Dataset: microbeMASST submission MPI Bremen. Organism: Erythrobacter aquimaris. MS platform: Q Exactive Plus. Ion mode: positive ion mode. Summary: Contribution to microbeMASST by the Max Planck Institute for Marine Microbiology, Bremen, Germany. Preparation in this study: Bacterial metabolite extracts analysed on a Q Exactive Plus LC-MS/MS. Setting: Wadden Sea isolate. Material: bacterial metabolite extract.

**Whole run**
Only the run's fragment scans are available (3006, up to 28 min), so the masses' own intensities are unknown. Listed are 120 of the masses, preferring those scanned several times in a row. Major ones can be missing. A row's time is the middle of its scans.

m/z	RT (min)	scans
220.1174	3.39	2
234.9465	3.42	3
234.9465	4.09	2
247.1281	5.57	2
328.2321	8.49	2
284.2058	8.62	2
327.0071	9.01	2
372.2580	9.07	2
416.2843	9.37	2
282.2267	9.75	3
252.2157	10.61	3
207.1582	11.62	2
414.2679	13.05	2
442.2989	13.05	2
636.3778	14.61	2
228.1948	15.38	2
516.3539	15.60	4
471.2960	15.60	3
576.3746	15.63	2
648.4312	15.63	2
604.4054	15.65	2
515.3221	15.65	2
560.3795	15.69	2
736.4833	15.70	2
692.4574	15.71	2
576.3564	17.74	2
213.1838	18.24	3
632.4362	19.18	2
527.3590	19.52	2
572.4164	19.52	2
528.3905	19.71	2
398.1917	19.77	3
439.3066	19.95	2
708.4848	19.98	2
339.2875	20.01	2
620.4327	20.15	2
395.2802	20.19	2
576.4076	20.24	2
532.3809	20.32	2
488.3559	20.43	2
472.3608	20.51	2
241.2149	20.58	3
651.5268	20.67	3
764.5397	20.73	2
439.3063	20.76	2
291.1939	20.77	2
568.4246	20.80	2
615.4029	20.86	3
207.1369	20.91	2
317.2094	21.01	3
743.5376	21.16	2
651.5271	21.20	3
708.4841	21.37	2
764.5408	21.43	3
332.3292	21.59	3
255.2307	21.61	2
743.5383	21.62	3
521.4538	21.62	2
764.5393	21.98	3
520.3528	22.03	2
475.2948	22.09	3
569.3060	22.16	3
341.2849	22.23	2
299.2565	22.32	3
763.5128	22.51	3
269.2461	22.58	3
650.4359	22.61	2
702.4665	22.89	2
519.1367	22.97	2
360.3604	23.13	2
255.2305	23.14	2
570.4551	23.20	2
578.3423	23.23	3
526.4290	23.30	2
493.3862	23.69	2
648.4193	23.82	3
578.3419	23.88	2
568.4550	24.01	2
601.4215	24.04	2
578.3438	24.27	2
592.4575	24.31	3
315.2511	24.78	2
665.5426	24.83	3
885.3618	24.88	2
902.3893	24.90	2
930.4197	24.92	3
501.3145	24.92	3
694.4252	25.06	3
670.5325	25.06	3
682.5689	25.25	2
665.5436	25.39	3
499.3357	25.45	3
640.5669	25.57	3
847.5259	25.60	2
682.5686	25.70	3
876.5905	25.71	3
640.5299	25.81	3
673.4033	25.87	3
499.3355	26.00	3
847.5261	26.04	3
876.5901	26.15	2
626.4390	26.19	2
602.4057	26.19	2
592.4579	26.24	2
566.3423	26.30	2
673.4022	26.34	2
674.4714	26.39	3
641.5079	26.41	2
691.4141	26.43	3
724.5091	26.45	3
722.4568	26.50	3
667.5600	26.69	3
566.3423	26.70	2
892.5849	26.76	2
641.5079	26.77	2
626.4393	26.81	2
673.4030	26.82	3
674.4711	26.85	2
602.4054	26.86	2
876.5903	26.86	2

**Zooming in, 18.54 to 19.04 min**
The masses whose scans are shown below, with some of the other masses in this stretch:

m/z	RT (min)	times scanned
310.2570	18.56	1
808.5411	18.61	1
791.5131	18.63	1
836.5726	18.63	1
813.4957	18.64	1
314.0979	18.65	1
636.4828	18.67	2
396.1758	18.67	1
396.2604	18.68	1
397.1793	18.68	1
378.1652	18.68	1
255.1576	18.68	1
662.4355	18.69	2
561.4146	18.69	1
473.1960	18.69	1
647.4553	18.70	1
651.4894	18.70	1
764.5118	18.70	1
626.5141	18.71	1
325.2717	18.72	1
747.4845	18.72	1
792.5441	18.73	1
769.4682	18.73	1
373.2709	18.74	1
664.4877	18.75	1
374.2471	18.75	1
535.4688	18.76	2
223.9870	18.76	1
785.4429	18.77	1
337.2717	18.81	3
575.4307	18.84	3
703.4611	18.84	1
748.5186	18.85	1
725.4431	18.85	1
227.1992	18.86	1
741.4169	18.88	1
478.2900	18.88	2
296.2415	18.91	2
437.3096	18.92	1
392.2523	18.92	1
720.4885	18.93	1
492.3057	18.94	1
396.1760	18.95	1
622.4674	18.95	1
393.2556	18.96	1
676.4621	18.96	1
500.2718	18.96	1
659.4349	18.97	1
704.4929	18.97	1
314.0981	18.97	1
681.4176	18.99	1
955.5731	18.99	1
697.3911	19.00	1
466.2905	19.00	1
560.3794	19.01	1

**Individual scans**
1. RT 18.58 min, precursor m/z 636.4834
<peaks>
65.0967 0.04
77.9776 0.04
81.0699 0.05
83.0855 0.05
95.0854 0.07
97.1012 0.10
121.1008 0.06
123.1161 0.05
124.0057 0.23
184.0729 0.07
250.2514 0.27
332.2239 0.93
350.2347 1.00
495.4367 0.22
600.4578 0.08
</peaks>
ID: Best ion formula, uncertain: C34H70NO7S+. (p = 0.55).
Peak formulas, by exact mass: 81.0699 C6H9+; 83.0855 C6H11+; 95.0854 C7H11+; 97.1012 C7H13+; 121.1008 C9H13+; 123.1161 C9H15+; 124.0057 C2H6NO3S+; 250.2514 C17H32N+; 332.2239 C17H34NO3S+; 350.2347 C17H36NO4S+

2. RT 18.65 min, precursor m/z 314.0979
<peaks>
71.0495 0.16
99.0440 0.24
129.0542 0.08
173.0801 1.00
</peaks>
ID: Best ion formula, uncertain: C10H21NO8P+. (p = 0.73).
Peak formulas, by exact mass: 71.0495 C4H7O+; 99.0440 C5H7O2+; 129.0542 C6H9O3+; 173.0801 C8H13O4+

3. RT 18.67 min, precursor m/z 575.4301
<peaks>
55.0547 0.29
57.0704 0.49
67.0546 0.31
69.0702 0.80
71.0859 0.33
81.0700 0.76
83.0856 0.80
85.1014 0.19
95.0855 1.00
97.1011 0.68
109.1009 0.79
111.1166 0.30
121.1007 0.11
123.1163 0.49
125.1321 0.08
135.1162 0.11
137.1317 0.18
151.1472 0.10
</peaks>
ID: Best ion formula, uncertain: C32H63O6S+. Another ion of the same compound would help confirm this. (p = 0.64).
Peak formulas, by exact mass: 55.0547 C4H7+; 57.0704 C4H9+; 67.0546 C5H7+; 69.0702 C5H9+; 71.0859 C5H11+; 81.0700 C6H9+; 83.0856 C6H11+; 85.1014 C6H13+; 95.0855 C7H11+; 97.1011 C7H13+; 109.1009 C8H13+; 111.1166 C8H15+; 121.1007 C9H13+; 123.1163 C9H15+; 125.1321 C9H17+; 135.1162 C10H15+; 137.1317 C10H17+; 151.1472 C11H19+

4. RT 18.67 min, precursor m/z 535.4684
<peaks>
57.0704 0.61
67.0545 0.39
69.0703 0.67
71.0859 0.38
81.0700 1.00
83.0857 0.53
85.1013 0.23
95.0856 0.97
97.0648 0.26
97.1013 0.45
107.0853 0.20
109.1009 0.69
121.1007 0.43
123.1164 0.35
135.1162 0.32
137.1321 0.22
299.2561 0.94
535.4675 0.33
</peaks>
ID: Best ion formula, uncertain: C34H63O4+.
Peak formulas, by exact mass: 57.0704 C4H9+; 67.0545 C5H7+; 69.0703 C5H9+; 71.0859 C5H11+; 81.0700 C6H9+; 83.0857 C6H11+; 85.1013 C6H13+; 95.0856 C7H11+; 97.0648 C6H9O+; 97.1013 C7H13+; 107.0853 C8H11+; 109.1009 C8H13+; 121.1007 C9H13+; 123.1164 C9H15+; 135.1162 C10H15+; 137.1321 C10H17+; 535.4675 C34H63O4+ (precursor)

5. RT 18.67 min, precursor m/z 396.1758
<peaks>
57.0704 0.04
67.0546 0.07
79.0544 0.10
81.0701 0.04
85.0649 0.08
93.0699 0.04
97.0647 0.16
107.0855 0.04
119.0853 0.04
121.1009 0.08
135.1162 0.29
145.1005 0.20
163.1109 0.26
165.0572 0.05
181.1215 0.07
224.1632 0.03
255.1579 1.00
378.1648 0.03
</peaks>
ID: Mass differences fit C2H8NO4P to 255.1579. Candidate ion formulas, none certain: C16H31NO8P+, score 0.80; C18H26N3O7+, score 0.11. The first would be C16H30NO8P as [M+H]+. Under C16H31NO8P+: fragment formulas: 255.1579 C14H23O4+, 181.1215 C11H17O2+, 163.1109 C11H15O+, 145.1005 C11H13+, 135.1162 C10H15+, 121.1009 C9H13+, 97.0647 C6H9O+, 85.0649 C5H9O+, 79.0544 C6H7+, 67.0546 C5H7+. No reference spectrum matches.

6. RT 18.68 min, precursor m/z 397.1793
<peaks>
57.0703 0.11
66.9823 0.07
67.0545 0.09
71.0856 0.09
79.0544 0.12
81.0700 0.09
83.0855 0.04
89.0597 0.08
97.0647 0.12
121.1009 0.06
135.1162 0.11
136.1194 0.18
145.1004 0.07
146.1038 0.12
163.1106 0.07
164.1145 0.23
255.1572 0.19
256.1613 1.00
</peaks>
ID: Mass differences fit C2H8NO4P to 256.1613. Low-mass fragments fit 145.1004 C11H13+, 135.1162 C10H15+, 121.1009 C9H13+, 97.0647 C6H9O+, 89.0597 C4H9O2+, 81.0700 C6H9+, 79.0544 C6H7+, 71.0856 C5H11+, 67.0545 C5H7+, 57.0703 C4H9+. No formula scored well. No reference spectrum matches.

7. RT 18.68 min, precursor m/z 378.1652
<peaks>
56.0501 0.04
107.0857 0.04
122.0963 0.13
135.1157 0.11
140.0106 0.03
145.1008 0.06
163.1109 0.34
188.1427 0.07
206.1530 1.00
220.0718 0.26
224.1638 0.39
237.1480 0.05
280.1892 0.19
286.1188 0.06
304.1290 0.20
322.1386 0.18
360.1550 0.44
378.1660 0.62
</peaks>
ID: Mass differences fit H2O to 360.1550, H3PO4 to 280.1892. Low-mass fragments fit 145.1008 C11H13+, 122.0963 C8H12N+. Candidate ion formulas, none certain: C21H25NNaO4+, score 0.15. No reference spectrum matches.

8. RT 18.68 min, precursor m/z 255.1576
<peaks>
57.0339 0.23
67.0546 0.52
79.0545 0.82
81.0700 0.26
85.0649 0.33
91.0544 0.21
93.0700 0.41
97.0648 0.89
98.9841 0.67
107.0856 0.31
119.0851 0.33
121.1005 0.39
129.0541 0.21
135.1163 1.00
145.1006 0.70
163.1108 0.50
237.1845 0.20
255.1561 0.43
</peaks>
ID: The ion is C14H23O4+. (p = 0.99).
Peak formulas, by exact mass: 57.0339 C3H5O+; 67.0546 C5H7+; 79.0545 C6H7+; 81.0700 C6H9+; 85.0649 C5H9O+; 91.0544 C7H7+; 93.0700 C7H9+; 97.0648 C6H9O+; 107.0856 C8H11+; 119.0851 C9H11+; 121.1005 C9H13+; 129.0541 C6H9O3+; 135.1163 C10H15+; 145.1006 C11H13+; 163.1108 C11H15O+ loss of C3H8O3; 255.1561 C14H23O4+ (precursor)

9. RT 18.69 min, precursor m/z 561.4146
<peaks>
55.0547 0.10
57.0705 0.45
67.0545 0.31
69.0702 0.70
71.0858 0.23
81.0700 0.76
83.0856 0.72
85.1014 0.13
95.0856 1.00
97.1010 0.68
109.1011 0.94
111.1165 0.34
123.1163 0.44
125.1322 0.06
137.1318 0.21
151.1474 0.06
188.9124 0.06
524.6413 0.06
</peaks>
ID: Best ion formula, uncertain: C31H61O6S+. Another ion of the same compound would help confirm this. (p = 0.77).
Peak formulas, by exact mass: 55.0547 C4H7+; 57.0705 C4H9+; 67.0545 C5H7+; 69.0702 C5H9+; 71.0858 C5H11+; 81.0700 C6H9+; 83.0856 C6H11+; 85.1014 C6H13+; 95.0856 C7H11+; 97.1010 C7H13+; 109.1011 C8H13+; 111.1165 C8H15+; 123.1163 C9H15+; 125.1322 C9H17+; 137.1318 C10H17+; 151.1474 C11H19+

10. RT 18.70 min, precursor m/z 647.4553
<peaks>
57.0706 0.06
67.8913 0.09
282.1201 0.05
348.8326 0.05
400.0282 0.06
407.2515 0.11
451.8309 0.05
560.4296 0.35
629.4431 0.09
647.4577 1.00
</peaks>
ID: Ion C35H64N2NaO7+, likely [M+Na]+ of C35H64N2O7; structure open. Another ion of the same compound would help confirm this. (p = 0.91).
Peak formulas, by exact mass: 57.0706 C4H9+; 282.1201 C13H18N2O5+•; 647.4577 C35H64N2NaO7+ (precursor)

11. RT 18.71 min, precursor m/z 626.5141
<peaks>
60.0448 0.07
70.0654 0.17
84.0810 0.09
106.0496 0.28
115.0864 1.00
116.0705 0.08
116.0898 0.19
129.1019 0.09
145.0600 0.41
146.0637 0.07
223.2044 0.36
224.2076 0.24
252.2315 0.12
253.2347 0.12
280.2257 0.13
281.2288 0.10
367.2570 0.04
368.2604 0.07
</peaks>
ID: Ion C36H69N2O6+, likely [M+H]+ of C36H68N2O6; structure open. What was isolated is the M+1 isotope of that ion. (p = 0.83)

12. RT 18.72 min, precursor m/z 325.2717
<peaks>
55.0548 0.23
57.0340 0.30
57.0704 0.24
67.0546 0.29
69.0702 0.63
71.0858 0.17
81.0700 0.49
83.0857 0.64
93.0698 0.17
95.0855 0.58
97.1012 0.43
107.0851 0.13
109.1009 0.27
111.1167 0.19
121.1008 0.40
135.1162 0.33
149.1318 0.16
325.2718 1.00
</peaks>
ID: Ion C20H37O3+, likely [M+H-H2O]+ of C20H38O4; structure open. (p = 0.91).
Peak formulas, by exact mass: 55.0548 C4H7+; 57.0340 C3H5O+; 57.0704 C4H9+; 67.0546 C5H7+; 69.0702 C5H9+; 71.0858 C5H11+; 81.0700 C6H9+; 83.0857 C6H11+; 93.0698 C7H9+; 95.0855 C7H11+; 97.1012 C7H13+; 107.0851 C8H11+; 109.1009 C8H13+; 111.1167 C8H15+; 121.1008 C9H13+; 135.1162 C10H15+; 149.1318 C11H17+; 325.2718 C20H37O3+ (precursor)

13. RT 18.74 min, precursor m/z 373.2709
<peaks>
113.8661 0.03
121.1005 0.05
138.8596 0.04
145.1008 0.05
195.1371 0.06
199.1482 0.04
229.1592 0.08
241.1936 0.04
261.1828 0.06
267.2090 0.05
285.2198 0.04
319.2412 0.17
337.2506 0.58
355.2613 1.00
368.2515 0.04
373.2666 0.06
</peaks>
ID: The ion is C24H37O3+. (p = 1.00).
Peak formulas, by exact mass: 121.1005 C9H13+; 145.1008 C11H13+; 195.1371 C12H19O2+; 199.1482 C15H19+; 229.1592 C16H21O+; 241.1936 C18H25+; 267.2090 C20H27+; 285.2198 C20H29O+ loss of C4H8O2; 319.2412 C24H31+ loss of 3 H2O; 337.2506 C24H33O+ loss of 2 H2O; 355.2613 C24H35O2+ loss of H2O

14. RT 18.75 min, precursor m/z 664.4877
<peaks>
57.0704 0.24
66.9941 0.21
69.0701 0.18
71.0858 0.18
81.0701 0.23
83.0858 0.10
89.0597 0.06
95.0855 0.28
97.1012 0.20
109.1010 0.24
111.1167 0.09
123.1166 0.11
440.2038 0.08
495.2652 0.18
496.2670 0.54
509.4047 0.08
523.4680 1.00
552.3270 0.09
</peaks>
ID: The ion is C35H71NO8P+. (p = 1.00).
Peak formulas, by exact mass: 57.0704 C4H9+; 69.0701 C5H9+; 71.0858 C5H11+; 81.0701 C6H9+; 83.0858 C6H11+; 95.0855 C7H11+; 97.1012 C7H13+; 109.1010 C8H13+; 111.1167 C8H15+; 123.1166 C9H15+

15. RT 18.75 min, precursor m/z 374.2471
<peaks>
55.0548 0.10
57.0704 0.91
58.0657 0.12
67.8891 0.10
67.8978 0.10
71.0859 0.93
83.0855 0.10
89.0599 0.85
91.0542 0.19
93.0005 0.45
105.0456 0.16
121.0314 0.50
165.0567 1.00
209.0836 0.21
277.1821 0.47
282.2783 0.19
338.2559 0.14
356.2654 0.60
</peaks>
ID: Low-mass fragments fit 91.0542 C7H7+, 89.0599 C4H9O2+, 83.0855 C6H11+, 71.0859 C5H11+, 58.0657 C3H8N+, 57.0704 C4H9+, 55.0548 C4H7+. Possible markers: 91.0542 (benzyl or tropylium), 89.0599 (polyethylene glycol unit). Candidate ion formulas, none certain: C26H32NO+, score 0.21. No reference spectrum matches.

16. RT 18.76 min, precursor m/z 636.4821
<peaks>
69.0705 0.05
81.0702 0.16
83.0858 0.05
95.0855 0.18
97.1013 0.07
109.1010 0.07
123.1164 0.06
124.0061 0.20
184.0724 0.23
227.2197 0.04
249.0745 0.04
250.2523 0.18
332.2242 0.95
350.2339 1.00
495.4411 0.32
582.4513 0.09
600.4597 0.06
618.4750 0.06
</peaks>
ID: Best ion formula, uncertain: C34H70NO7S+. (p = 0.55).
Peak formulas, by exact mass: 69.0705 C5H9+; 81.0702 C6H9+; 83.0858 C6H11+; 95.0855 C7H11+; 97.1013 C7H13+; 109.1010 C8H13+; 123.1164 C9H15+; 124.0061 C2H6NO3S+; 250.2523 C17H32N+; 332.2242 C17H34NO3S+; 350.2339 C17H36NO4S+; 495.4411 C31H59O4+; 582.4513 C34H64NO4S+ loss of 3 H2O; 618.4750 C34H68NO6S+ loss of H2O

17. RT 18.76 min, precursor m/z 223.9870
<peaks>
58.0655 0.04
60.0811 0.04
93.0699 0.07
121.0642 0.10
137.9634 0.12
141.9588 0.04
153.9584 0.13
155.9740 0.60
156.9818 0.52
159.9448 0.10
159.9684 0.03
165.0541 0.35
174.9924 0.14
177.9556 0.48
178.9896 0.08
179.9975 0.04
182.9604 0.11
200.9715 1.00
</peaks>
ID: Reads as inorganic or metal-containing ion. (p = 0.80)

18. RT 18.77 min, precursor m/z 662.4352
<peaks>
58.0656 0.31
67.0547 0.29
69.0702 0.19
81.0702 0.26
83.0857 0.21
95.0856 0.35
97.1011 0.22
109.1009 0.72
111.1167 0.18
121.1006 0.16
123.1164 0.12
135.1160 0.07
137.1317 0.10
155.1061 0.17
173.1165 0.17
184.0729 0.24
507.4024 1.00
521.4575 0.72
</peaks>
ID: Ion C34H65NO9P+, likely [M+H]+ of C34H64NO9P; structure open. (p = 0.92). Class: Glycerophospholipids.
Peak formulas, by exact mass: 58.0656 C3H8N+; 67.0547 C5H7+; 69.0702 C5H9+; 81.0702 C6H9+; 83.0857 C6H11+; 95.0856 C7H11+; 97.1011 C7H13+; 109.1009 C8H13+; 111.1167 C8H15+; 121.1006 C9H13+; 123.1164 C9H15+; 135.1160 C10H15+; 137.1317 C10H17+; 155.1061 C9H15O2+; 173.1165 C9H17O3+; 184.0729 C5H15NO4P+; 507.4024 C31H55O5+; 521.4575 C33H61O4+

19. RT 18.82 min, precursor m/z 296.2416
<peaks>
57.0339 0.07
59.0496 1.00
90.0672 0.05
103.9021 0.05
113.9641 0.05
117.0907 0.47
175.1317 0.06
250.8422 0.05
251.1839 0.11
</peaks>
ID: Ion C14H34NO5+, likely [M+NH4]+ of C14H30O5; structure open. (p = 0.71).
Peak formulas, by exact mass: 57.0339 C3H5O+; 59.0496 C3H7O+; 117.0907 C6H13O2+; 251.1839 C12H27O5+ loss of C2H7N
Possible structures for C14H30O5 [M+NH4]+ (probability): CCOCC(C)OCC(C)OCC(C)OCC(C)O, p=27%; 2-[2-[2-(2-ethoxypropoxy)propoxy]propoxy]propan-1-ol, CCOC(C)COC(C)COC(C)COC(C)CO, p=8%; CCOCCCOCCCOCCCOCCCO (in silico), p=3%; not listed, p=62%

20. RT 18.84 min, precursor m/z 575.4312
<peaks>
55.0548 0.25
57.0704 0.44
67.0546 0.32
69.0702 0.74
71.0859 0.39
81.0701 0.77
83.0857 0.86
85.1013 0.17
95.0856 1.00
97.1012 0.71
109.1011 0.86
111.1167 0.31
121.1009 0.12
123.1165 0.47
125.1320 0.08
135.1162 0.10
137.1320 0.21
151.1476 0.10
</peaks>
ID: Best ion formula, uncertain: C32H63O6S+. Another ion of the same compound would help confirm this. (p = 0.70).
Peak formulas, by exact mass: 55.0548 C4H7+; 57.0704 C4H9+; 67.0546 C5H7+; 69.0702 C5H9+; 71.0859 C5H11+; 81.0701 C6H9+; 83.0857 C6H11+; 85.1013 C6H13+; 95.0856 C7H11+; 97.1012 C7H13+; 109.1011 C8H13+; 111.1167 C8H15+; 121.1009 C9H13+; 123.1165 C9H15+; 125.1320 C9H17+; 135.1162 C10H15+; 137.1320 C10H17+; 151.1476 C11H19+

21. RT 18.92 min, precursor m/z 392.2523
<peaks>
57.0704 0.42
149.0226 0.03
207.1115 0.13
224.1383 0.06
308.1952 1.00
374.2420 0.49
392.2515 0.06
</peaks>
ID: Best ion formula, uncertain: C21H34N3O4+. (p = 0.75).
Peak formulas, by exact mass: 57.0704 C4H9+; 207.1115 C11H15N2O2+; 224.1383 C11H18N3O2+; 308.1952 C16H26N3O3+ loss of C5H8O; 374.2420 C21H32N3O3+ loss of H2O; 392.2515 C21H34N3O4+ (precursor)

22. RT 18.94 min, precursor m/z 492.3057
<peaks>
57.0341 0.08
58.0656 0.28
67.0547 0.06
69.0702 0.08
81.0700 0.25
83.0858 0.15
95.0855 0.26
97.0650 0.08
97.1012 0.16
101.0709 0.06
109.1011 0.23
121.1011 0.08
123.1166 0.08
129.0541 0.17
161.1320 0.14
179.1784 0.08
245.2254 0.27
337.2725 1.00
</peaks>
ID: Ion C24H47NO7P+, likely [M+H]+ of C24H46NO7P; structure open. (p = 0.79).
Peak formulas, by exact mass: 57.0341 C3H5O+; 58.0656 C3H8N+; 67.0547 C5H7+; 69.0702 C5H9+; 81.0700 C6H9+; 83.0858 C6H11+; 95.0855 C7H11+; 97.0650 C6H9O+; 97.1012 C7H13+; 109.1011 C8H13+; 121.1011 C9H13+; 123.1166 C9H15+; 129.0541 C6H9O3+; 161.1320 C12H17+; 179.1784 C13H23+; 245.2254 C18H29+; 337.2725 C21H37O3+
Possible structures for C24H46NO7P [M+H]+ (probability): CCCCCC=CCC=CCCCCCCCC(=O)OC(CO)COP(=O)(O)OCCNC (in silico), p=9%; CCCCCC=CCC=CCCCCCCCC(=O)OCC(O)COP(=O)(O)OCCNC (in silico), p=6%; not listed, p=85%

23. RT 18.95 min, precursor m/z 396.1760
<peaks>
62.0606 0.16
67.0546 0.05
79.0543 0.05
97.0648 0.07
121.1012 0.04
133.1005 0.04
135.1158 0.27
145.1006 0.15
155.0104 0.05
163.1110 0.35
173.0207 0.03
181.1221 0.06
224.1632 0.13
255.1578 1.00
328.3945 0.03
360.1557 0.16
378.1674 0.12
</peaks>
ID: Mass differences fit H2O to 378.1674, 2 H2O to 360.1557, C2H8NO4P to 255.1578. Candidate ion formulas, none certain: C16H31NO8P+, score 0.81; C21H27NNaO5+, score 0.13. The first would be C16H30NO8P as [M+H]+. Under C16H31NO8P+: assigned ions: 378.1674 C16H29NO7P+, 360.1557 C16H27NO6P+, 255.1578 C14H23O4+, 224.1632 C13H22NO2+, 181.1221 C11H17O2+, 163.1110 C11H15O+, 155.0104 C3H8O5P+, 145.1006 C11H13+, 135.1158 C10H15+, 121.1012 C9H13+, 97.0648 C6H9O+, 79.0543 C6H7+, 67.0546 C5H7+, 62.0606 C2H8NO+. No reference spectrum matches.

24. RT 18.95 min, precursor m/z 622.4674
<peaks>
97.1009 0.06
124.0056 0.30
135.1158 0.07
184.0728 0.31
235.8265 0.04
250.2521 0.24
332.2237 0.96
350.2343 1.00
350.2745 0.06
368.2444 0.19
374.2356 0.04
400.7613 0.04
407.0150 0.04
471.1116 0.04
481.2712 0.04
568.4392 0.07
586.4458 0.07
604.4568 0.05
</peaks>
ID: Low-mass fragments fit 97.1009 C7H13+. Candidate ion formulas, none certain: C33H68NO7S+, score 0.18. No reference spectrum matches.

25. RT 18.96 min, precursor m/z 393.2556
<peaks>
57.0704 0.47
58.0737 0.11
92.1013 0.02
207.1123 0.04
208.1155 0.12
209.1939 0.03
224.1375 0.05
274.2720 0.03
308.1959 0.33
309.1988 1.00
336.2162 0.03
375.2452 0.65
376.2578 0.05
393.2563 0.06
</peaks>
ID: Best ion formula, uncertain: C21H34N3O4+. What was isolated is the M+1 isotope of that ion.

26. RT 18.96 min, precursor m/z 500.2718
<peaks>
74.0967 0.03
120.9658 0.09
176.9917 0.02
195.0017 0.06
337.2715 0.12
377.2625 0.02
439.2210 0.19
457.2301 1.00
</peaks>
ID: Tentatively the lipid LPE 18:2 (C23H44NO7P, [M+Na]+). (p = 0.53).
Peak formulas, by exact mass: 195.0017 C3H9NaO6P+; 337.2715 C19H38NaO3+; 439.2210 C21H37NaO6P+ loss of C2H7NO; 457.2301 C21H39NaO7P+ loss of C2H5N

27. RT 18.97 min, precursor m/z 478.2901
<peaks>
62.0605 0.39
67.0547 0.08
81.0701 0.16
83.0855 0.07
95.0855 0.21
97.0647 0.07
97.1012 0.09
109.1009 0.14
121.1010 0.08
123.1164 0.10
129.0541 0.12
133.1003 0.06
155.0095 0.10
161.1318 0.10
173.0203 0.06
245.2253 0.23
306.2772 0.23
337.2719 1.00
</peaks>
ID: Comes out with scan 26, and the two masses fit one molecule, C23H44NO7P, as [M+Na]+ there and [M+H]+ here. LPE 18:2, C23H44NO7P, [M+H]+; lysophosphatidylethanolamine by its class-specific fragments.
Peak formulas, by exact mass: 62.0605 C2H8NO+; 67.0547 C5H7+; 81.0701 C6H9+; 83.0855 C6H11+; 95.0855 C7H11+; 97.0647 C6H9O+; 97.1012 C7H13+; 109.1009 C8H13+; 121.1010 C9H13+; 123.1164 C9H15+; 129.0541 C6H9O3+; 133.1003 C10H13+; 155.0095 C3H8O5P+; 161.1318 C12H17+; 173.0203 C3H10O6P+; 245.2253 C18H29+; 306.2772 C20H36NO+; 337.2719 C21H37O3+

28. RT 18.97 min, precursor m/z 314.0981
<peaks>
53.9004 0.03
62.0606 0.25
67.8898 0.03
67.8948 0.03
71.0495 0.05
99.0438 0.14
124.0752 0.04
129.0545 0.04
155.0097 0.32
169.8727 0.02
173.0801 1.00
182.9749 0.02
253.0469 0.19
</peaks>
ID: Ion C10H21NO8P+, likely [M+H]+ of C10H20NO8P; structure open. (p = 0.72). Class: Glycerophospholipids.
Peak formulas, by exact mass: 62.0606 C2H8NO+; 71.0495 C4H7O+; 99.0438 C5H7O2+; 124.0752 C7H10NO+; 129.0545 C6H9O3+; 155.0097 C3H8O5P+; 173.0801 C8H13O4+; 253.0469 C8H14O7P+ loss of C2H7NO
Possible structures for C10H20NO8P [M+H]+ (probability): NCCOP(=O)(O)OCC(CO)OC(=O)CCCC=O (in silico), p=7%; NCCOP(=O)(O)OCC(O)COC(=O)CCCC=O (in silico), p=4%; not listed, p=89%

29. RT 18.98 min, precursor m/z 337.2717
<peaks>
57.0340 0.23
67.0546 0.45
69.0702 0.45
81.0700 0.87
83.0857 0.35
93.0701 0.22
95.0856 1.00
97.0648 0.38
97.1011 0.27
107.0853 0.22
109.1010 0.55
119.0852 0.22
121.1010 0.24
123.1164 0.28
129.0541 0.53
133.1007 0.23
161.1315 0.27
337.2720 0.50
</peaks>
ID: The ion is C21H37O3+. May be an in-source fragment. (p = 0.99).
Peak formulas, by exact mass: 57.0340 C3H5O+; 67.0546 C5H7+; 69.0702 C5H9+; 81.0700 C6H9+; 83.0857 C6H11+; 93.0701 C7H9+; 95.0856 C7H11+; 97.0648 C6H9O+; 97.1011 C7H13+; 107.0853 C8H11+; 109.1010 C8H13+; 119.0852 C9H11+; 121.1010 C9H13+; 123.1164 C9H15+; 129.0541 C6H9O3+; 133.1007 C10H13+; 161.1315 C12H17+; 337.2720 C21H37O3+ (precursor)

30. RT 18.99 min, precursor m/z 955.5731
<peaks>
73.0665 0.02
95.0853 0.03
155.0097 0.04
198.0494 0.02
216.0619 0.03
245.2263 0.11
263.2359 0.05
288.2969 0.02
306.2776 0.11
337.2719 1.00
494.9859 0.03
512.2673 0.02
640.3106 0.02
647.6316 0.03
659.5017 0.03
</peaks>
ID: Best ion formula, uncertain: C46H89N2O14P2+. (p = 0.66).
Peak formulas, by exact mass: 245.2263 C18H29+; 263.2359 C18H31O+; 306.2776 C20H36NO+; 337.2719 C21H37O3+

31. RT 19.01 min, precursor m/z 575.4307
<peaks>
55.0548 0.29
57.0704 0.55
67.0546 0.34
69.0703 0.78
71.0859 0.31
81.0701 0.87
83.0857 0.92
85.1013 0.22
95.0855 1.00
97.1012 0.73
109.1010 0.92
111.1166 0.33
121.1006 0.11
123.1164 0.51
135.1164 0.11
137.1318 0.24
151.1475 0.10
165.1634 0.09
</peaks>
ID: Best ion formula, uncertain: C32H63O6S+. Another ion of the same compound would help confirm this. (p = 0.84).
Peak formulas, by exact mass: 55.0548 C4H7+; 57.0704 C4H9+; 67.0546 C5H7+; 69.0703 C5H9+; 71.0859 C5H11+; 81.0701 C6H9+; 83.0857 C6H11+; 85.1013 C6H13+; 95.0855 C7H11+; 97.1012 C7H13+; 109.1010 C8H13+; 111.1166 C8H15+; 121.1006 C9H13+; 123.1164 C9H15+; 135.1164 C10H15+; 137.1318 C10H17+; 151.1475 C11H19+; 165.1634 C12H21+

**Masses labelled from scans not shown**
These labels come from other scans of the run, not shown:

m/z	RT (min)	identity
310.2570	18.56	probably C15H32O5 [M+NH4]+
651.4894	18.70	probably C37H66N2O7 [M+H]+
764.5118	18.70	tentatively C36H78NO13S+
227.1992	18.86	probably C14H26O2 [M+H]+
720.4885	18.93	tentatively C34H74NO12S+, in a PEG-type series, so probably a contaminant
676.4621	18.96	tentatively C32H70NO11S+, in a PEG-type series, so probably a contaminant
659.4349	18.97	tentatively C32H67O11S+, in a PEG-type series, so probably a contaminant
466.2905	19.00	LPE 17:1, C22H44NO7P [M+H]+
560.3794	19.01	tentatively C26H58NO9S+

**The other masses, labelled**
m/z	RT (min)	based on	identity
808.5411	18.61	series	likely an ethoxylated polymer, one of a series with steps of C2H4O
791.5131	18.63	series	likely an ethoxylated polymer, one of a series with steps of C2H4O
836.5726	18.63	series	likely an ethoxylated polymer, one of a series with steps of C2H4O
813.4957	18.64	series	likely an ethoxylated polymer, one of a series with steps of C2H4O
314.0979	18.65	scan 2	tentatively C10H21NO8P+
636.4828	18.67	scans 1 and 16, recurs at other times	tentatively C34H70NO7S+ (perhaps background, or a peak's tail)
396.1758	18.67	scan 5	not assigned
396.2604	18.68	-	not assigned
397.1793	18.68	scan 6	not assigned
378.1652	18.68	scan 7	not assigned
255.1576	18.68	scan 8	C14H23O4+
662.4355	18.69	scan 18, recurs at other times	probably C34H64NO9P [M+H]+ (perhaps background, or a peak's tail)
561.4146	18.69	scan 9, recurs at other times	tentatively C31H61O6S+ (perhaps background, or a peak's tail)
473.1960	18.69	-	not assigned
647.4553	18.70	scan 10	probably C35H64N2O7 [M+Na]+
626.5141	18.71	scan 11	perhaps an isotope peak of C36H69N2O6+
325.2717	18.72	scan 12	probably C20H38O4 [M+H-H2O]+
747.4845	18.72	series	likely an ethoxylated polymer, one of a series with steps of C2H4O
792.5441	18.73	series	likely an ethoxylated polymer, one of a series with steps of C2H4O
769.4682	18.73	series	likely an ethoxylated polymer, one of a series with steps of C2H4O
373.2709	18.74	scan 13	C24H37O3+
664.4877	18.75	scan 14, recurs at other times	C35H71NO8P+ (perhaps background, or a peak's tail)
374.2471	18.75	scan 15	not assigned
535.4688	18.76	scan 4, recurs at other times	tentatively C34H63O4+ (perhaps background, or a peak's tail)
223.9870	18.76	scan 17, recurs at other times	probably an inorganic or metal-containing ion (perhaps background, or a peak's tail)
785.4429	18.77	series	likely an ethoxylated polymer, one of a series with steps of C2H4O
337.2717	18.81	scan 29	C21H37O3+
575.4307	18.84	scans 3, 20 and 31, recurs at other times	tentatively C32H63O6S+ (perhaps background, or a peak's tail)
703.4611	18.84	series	likely an ethoxylated polymer, one of a series with steps of C2H4O
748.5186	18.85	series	likely an ethoxylated polymer, one of a series with steps of C2H4O
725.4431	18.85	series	likely an ethoxylated polymer, one of a series with steps of C2H4O
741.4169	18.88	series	likely an ethoxylated polymer, one of a series with steps of C2H4O
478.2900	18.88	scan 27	LPE 18:2, C23H44NO7P [M+H]+
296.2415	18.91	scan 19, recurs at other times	probably C14H30O5 [M+NH4]+ (perhaps background, or a peak's tail)
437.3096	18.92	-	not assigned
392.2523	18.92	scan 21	tentatively C21H34N3O4+
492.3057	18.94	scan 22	probably C24H46NO7P [M+H]+
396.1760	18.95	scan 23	not assigned
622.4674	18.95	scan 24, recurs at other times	not assigned (perhaps background, or a peak's tail)
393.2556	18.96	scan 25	perhaps an isotope peak of C21H34N3O4+
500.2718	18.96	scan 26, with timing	probably [M+Na]+ of the molecule that gives 478.2900 (LPE 18:2)
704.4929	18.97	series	likely an ethoxylated polymer, one of a series with steps of C2H4O
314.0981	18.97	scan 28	probably C10H20NO8P [M+H]+
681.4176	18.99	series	likely an ethoxylated polymer, one of a series with steps of C2H4O
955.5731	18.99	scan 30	tentatively C46H89N2O14P2+
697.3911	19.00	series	likely an ethoxylated polymer, one of a series with steps of C2H4O

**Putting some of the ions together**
- At 18.88 min, 2 masses probably come from one molecule, LPE 18:2 (C23H44NO7P): 478.2900 [M+H]+ and 500.2718 [M+Na]+.